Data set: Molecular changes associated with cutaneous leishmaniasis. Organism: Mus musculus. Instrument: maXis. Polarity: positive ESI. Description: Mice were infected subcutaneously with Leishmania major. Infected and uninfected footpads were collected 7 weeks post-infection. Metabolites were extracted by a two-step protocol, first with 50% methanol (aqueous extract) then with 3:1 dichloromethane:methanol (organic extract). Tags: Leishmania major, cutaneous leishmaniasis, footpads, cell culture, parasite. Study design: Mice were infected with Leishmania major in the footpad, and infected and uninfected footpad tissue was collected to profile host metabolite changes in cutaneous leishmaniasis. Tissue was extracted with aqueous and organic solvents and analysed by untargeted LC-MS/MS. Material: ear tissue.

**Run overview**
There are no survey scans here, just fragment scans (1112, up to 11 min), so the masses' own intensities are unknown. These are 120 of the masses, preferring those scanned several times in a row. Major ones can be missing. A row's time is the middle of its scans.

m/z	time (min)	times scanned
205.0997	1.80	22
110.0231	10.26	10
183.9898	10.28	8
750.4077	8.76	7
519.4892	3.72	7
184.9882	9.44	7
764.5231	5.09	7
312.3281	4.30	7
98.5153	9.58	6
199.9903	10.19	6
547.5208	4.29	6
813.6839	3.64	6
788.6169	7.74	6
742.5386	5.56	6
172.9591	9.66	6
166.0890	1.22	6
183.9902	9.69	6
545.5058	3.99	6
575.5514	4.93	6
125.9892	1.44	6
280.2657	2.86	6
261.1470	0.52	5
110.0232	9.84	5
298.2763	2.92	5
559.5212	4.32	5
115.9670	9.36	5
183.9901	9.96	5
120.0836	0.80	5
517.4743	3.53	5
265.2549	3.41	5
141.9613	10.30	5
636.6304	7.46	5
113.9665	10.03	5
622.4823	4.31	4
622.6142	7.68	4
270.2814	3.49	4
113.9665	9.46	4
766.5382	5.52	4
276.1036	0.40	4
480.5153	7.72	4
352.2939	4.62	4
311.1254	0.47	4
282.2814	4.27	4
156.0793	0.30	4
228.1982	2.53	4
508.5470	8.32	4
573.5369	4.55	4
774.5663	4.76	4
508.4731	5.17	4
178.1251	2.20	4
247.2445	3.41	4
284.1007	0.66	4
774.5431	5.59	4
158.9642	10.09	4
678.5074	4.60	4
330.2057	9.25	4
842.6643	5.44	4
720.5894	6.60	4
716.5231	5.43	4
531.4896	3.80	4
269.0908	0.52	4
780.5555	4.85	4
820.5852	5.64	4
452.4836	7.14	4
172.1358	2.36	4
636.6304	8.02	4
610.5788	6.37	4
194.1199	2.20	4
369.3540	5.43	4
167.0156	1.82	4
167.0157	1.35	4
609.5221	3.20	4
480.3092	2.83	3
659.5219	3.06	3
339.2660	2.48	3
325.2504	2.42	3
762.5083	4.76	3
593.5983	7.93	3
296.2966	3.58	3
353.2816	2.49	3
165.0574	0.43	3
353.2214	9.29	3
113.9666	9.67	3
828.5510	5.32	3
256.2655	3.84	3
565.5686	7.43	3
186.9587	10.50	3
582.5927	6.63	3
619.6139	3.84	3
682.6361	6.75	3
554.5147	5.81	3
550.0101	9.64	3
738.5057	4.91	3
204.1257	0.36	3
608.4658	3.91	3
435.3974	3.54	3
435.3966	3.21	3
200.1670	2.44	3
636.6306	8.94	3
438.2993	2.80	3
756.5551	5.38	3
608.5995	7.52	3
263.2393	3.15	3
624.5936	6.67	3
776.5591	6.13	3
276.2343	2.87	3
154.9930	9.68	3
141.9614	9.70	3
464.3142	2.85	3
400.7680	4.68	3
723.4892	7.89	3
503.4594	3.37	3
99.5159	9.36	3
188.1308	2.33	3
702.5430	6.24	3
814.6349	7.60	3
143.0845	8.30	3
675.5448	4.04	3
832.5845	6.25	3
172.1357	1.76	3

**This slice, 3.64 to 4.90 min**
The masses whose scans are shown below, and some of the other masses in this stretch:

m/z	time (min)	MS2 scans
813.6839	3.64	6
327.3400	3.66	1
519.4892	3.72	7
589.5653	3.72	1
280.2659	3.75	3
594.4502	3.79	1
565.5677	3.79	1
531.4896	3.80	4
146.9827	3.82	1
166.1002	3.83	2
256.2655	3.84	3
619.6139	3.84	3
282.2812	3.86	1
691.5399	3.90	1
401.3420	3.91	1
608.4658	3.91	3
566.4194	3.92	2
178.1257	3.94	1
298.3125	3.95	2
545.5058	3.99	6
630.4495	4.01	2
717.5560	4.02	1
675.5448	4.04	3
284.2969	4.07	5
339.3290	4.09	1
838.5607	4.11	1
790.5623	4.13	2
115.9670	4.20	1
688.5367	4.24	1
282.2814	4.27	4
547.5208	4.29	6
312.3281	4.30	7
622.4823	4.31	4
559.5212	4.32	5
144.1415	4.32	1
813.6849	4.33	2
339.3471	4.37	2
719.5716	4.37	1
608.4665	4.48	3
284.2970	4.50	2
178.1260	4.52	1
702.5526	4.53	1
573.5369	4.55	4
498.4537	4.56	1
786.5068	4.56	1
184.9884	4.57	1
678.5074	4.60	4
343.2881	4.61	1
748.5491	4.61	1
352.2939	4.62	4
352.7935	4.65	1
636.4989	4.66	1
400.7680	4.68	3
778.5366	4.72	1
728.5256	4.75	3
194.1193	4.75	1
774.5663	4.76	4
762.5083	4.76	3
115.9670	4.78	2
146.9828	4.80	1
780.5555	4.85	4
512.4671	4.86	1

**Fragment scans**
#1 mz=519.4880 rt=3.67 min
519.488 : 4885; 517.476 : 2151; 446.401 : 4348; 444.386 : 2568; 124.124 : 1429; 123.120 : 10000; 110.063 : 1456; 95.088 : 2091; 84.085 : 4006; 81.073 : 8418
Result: Ion formula probably C33H63N2O2+. Some main peaks are unassigned, so the spectrum may be mixed.

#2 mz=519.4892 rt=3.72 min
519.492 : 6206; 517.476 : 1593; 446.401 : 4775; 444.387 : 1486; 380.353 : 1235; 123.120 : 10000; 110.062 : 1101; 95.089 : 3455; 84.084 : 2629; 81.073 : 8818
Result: Ion formula probably C33H63N2O2+. Some main peaks are unassigned, so the spectrum may be mixed.

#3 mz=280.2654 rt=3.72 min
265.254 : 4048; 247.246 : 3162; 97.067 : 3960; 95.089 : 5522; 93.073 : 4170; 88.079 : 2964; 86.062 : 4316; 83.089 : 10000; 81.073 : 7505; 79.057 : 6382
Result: Ion formula probably C18H34NO+. This scan alone may not settle the call. Some main peaks are unassigned, so the spectrum may be mixed.

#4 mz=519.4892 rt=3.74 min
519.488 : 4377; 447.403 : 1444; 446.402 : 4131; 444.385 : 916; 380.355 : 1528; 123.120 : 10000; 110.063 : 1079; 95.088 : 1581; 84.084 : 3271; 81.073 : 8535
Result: Ion formula probably C33H63N2O2+. Some main peaks are unassigned, so the spectrum may be mixed.

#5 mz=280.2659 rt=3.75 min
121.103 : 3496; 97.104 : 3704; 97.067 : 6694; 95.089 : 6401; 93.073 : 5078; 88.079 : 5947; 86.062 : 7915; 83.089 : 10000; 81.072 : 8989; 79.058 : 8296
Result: Ion formula probably C18H34NO+. This scan alone may not settle the call. Some main peaks are unassigned, so the spectrum may be mixed.

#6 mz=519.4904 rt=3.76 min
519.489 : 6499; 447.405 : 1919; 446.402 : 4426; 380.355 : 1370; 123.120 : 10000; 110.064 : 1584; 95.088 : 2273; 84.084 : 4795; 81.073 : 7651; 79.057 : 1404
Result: Ion formula probably C33H63N2O2+. Some main peaks are unassigned, so the spectrum may be mixed.

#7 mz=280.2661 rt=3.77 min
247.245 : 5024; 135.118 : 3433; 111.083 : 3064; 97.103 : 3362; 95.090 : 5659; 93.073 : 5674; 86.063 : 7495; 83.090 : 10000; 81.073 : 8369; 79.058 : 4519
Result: Ion formula probably C18H34NO+. This scan alone may not settle the call. Some main peaks are unassigned, so the spectrum may be mixed.

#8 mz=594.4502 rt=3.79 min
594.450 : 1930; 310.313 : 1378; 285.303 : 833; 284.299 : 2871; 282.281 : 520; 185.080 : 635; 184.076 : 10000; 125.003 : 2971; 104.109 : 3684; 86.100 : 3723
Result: Likely the lipid LPC 23:0 or its isomer PC O-23:0 (C31H64NO7P, [M+H]+). (p = 0.78).
Peak formulas, by exact mass:
- 184.076 C12H10NO+
- 282.281 C18H36NO+
- 310.313 C20H40NO+
- 594.450 C31H65NO7P+ (precursor)

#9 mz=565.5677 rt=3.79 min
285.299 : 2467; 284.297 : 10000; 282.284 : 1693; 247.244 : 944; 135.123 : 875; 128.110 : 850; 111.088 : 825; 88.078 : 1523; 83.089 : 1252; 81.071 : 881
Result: Composition C36H73N2O2+; not identified further. This scan alone may not settle the call. (p = 0.95).
Chance of each structure for C36H72N2O2 [M+H]+:
- CCCCCCCCCCCCCCCCCC(=O)NC(C)NC(=O)CCCCCCCCCCCCCCC (in silico) (0.12)
- other (0.88)
Peak formulas, by exact mass:
- 81.071 C6H9+
- 247.244 C18H31+
- 284.297 C18H38NO+

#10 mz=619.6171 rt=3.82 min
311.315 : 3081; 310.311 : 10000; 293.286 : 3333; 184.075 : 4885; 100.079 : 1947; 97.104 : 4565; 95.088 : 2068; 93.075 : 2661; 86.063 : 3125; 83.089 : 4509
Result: The ion at 310.311 would be the monomer if this is a proton-bound dimer.

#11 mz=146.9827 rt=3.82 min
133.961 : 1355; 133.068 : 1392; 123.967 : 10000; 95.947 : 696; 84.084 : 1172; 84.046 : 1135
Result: Reads as inorganic or metal-containing ion. This scan alone may not settle the call. (p = 0.74)

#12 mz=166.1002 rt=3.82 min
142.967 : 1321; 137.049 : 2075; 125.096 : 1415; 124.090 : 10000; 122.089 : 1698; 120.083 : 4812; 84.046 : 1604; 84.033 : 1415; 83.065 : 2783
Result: Losses from the precursor: C2H2O to 124.090. By mass alone: 84.046 C4H6NO+. Often a marker: 84.046 (glutamate or glutamine fragment); isomers are possible.

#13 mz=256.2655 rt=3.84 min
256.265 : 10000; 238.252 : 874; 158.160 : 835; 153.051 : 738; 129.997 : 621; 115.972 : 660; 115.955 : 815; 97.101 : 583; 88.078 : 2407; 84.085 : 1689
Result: By mass alone: 97.101 C7H13+.

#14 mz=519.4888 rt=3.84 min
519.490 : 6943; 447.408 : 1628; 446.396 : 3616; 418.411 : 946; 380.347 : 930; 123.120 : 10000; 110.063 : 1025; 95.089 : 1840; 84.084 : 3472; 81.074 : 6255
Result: Ion formula probably C33H63N2O2+. Some main peaks are unassigned, so the spectrum may be mixed.

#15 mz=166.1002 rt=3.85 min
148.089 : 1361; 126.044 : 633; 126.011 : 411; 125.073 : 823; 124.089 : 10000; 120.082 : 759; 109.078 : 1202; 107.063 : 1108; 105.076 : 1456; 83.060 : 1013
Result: Losses from the precursor: H2O to 148.089, C2H2O to 124.089.

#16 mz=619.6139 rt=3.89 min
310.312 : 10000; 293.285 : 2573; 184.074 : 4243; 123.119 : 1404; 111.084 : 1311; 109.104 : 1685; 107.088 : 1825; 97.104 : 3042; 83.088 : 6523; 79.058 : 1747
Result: The ion at 310.312 would be the monomer if this is a proton-bound dimer.

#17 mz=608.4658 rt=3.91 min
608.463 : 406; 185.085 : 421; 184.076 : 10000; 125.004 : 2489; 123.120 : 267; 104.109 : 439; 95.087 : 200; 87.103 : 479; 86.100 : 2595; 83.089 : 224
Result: Ion C32H67NO7P+, likely [M+H]+ of C32H66NO7P; structure open. (p = 0.94). Class: Glycerophospholipids.
Peak formulas, by exact mass:
- 184.076 C12H10NO+

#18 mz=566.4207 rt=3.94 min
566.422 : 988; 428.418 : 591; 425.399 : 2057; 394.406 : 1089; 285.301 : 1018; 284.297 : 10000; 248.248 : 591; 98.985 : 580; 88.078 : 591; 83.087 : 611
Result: Losses from the precursor: C2H8NO4P to 425.399. By mass alone: 83.087 C6H11+.

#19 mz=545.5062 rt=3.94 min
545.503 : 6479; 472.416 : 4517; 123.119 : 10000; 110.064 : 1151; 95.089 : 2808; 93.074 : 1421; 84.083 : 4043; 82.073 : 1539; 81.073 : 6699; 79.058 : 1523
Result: Unassigned.

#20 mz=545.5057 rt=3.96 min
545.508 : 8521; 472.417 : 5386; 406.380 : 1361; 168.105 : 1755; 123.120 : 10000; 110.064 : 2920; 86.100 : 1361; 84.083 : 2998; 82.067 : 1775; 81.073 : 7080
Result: No confident match or formula.

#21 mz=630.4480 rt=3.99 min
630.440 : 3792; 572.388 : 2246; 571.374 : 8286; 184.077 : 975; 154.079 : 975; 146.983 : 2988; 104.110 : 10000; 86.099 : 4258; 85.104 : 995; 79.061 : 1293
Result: Ion formula probably C32H66NNaO7P+. Some main peaks are unassigned, so the spectrum may be mixed.

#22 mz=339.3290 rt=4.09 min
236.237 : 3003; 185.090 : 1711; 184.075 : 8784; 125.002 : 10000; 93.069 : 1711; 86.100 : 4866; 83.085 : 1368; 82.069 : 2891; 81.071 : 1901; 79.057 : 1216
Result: By mass alone: 83.085 C6H11+, 81.071 C6H9+.

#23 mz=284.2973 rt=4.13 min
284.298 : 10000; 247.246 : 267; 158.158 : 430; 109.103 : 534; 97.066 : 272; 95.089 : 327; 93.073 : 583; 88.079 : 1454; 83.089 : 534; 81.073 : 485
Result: Ion formula probably C18H38NO+.

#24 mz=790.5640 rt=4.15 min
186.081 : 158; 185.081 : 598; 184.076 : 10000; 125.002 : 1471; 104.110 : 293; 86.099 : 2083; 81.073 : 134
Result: Tentatively the lipid PC 34:2;O2 (C42H80NO10P, [M+H]+). (p = 0.63).
Peak formulas, by exact mass:
- 184.076 C12H10NO+

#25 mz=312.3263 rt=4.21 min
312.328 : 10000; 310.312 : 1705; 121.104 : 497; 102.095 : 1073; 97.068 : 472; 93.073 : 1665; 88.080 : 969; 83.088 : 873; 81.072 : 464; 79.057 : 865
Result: Ion formula probably C20H42NO+.

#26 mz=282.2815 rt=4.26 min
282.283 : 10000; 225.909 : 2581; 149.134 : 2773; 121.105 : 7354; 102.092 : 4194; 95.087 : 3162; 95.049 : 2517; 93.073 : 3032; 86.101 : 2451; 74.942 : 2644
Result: Unassigned.

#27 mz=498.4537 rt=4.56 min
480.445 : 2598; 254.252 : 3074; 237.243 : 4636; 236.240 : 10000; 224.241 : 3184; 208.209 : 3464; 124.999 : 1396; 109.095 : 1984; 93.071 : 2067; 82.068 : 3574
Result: Ion formula probably C30H60NO4+. Some main peaks are unassigned, so the spectrum may be mixed.

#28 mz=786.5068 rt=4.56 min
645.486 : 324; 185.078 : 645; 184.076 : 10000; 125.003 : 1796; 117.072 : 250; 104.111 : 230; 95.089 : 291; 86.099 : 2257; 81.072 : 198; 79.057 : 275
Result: Ion formula probably C45H73NO8P+. This scan alone may not settle the call. (p = 0.71).
Peak formulas, by exact mass:
- 184.076 C12H10NO+

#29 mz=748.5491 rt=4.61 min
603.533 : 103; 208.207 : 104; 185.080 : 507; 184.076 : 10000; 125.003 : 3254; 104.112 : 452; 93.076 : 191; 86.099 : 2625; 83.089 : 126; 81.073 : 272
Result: Likely the lipid PC 32:1;O (C40H78NO9P, [M+H]+). (p = 0.81).
Peak formulas, by exact mass:
- 184.076 C12H10NO+

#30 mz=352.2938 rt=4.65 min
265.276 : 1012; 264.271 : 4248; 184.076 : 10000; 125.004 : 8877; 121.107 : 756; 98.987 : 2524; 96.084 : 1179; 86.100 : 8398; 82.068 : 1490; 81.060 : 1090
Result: No confident match or formula.

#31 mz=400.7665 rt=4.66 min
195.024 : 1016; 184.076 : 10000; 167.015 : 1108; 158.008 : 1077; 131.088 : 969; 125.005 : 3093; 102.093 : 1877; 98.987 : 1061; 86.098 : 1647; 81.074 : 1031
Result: By mass alone: 102.093 C5H12NO+, 86.098 C5H12N+.

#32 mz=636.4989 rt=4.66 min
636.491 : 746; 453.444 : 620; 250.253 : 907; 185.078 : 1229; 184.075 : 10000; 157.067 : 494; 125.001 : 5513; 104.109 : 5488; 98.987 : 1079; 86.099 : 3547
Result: Tentatively the lipid LPC 26:0 (C34H70NO7P, [M+H]+). (p = 0.54).
Peak formulas, by exact mass:
- 125.001 C2H6O4P+
- 184.075 C12H10NO+
- 250.253 C17H32N+
- 453.444 C33H57+
- 636.491 C34H71NO7P+ (precursor)

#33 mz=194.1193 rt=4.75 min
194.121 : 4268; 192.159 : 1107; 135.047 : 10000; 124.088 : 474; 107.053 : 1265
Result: Ion formula probably C11H16NO2+. This scan alone may not settle the call. Some main peaks are unassigned, so the spectrum may be mixed.

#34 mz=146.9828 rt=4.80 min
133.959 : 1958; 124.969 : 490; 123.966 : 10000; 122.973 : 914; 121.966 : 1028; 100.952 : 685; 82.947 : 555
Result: Reads as inorganic or metal-containing ion. Possibly formed in the source. (p = 0.80)

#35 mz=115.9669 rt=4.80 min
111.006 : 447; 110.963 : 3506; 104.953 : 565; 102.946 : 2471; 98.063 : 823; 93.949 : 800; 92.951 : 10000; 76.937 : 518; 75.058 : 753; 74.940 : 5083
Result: Reads as inorganic or metal-containing ion. (p = 0.80)

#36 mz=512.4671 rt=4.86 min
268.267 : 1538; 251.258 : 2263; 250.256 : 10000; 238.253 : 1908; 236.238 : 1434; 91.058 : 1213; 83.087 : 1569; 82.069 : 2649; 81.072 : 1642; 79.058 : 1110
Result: Ion formula probably C31H62NO4+. (p = 0.80).
Peak formulas, by exact mass:
- 83.087 C6H11+
- 236.238 C16H30N+
- 238.253 C16H32N+
- 250.256 C17H32N+

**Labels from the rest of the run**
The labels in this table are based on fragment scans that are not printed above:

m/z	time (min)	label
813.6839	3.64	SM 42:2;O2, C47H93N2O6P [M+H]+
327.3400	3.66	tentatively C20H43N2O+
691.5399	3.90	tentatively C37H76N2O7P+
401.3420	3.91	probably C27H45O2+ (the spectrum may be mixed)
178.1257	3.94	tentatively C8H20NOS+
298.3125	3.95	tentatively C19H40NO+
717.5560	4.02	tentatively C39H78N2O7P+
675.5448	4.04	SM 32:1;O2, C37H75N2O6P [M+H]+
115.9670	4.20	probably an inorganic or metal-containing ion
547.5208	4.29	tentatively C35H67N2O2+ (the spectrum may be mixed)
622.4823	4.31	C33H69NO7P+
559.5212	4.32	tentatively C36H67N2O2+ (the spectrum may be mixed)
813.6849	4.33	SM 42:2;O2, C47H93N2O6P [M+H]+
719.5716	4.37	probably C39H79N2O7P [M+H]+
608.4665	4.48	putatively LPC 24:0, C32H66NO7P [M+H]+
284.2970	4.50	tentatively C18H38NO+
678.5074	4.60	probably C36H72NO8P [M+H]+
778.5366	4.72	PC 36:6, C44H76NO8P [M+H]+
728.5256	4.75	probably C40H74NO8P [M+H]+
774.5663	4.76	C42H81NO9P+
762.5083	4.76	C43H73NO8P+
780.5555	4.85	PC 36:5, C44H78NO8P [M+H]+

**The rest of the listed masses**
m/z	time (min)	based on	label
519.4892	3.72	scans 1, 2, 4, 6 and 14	tentatively C33H63N2O2+ (the spectrum may be mixed)
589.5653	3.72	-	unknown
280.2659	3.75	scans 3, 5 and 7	tentatively C18H34NO+ (the spectrum may be mixed)
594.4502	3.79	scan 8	likely LPC 23:0 or its isomer PC O-23:0, C31H64NO7P [M+H]+
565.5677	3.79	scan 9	probably C36H73N2O2+
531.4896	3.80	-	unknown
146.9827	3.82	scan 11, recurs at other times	probably an inorganic or metal-containing ion (perhaps background, or a peak's tail)
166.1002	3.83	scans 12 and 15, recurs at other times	unknown (perhaps background, or a peak's tail)
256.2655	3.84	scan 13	unknown
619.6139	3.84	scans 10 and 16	unknown
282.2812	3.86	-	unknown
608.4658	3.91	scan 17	probably C32H66NO7P [M+H]+
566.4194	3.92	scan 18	unknown
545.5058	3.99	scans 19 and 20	unknown
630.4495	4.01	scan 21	tentatively C32H66NNaO7P+ (the spectrum may be mixed)
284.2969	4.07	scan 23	tentatively C18H38NO+
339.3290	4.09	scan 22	unknown
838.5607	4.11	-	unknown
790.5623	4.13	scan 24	tentatively PC 34:2;O2, C42H80NO10P [M+H]+
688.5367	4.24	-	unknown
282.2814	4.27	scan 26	unknown
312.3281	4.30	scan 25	tentatively C20H42NO+
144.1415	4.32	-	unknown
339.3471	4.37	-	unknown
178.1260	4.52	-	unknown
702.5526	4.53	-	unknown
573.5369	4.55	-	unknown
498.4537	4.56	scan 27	tentatively C30H60NO4+ (the spectrum may be mixed)
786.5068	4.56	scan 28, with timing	tentatively C45H73NO8P+, though it may just be [M+K]+ of the molecule that gives 748.5491 (likely PC 32:1;O)
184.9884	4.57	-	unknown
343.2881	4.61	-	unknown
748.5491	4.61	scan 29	likely PC 32:1;O, C40H78NO9P [M+H]+
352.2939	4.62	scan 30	unknown
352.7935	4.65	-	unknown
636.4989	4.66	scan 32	tentatively LPC 26:0, C34H70NO7P [M+H]+
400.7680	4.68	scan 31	unknown
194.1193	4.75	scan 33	tentatively C11H16NO2+ (the spectrum may be mixed)
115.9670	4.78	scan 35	probably an inorganic or metal-containing ion
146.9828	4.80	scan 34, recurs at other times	probably an inorganic or metal-containing ion (perhaps background, or a peak's tail)
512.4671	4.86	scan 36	tentatively C31H62NO4+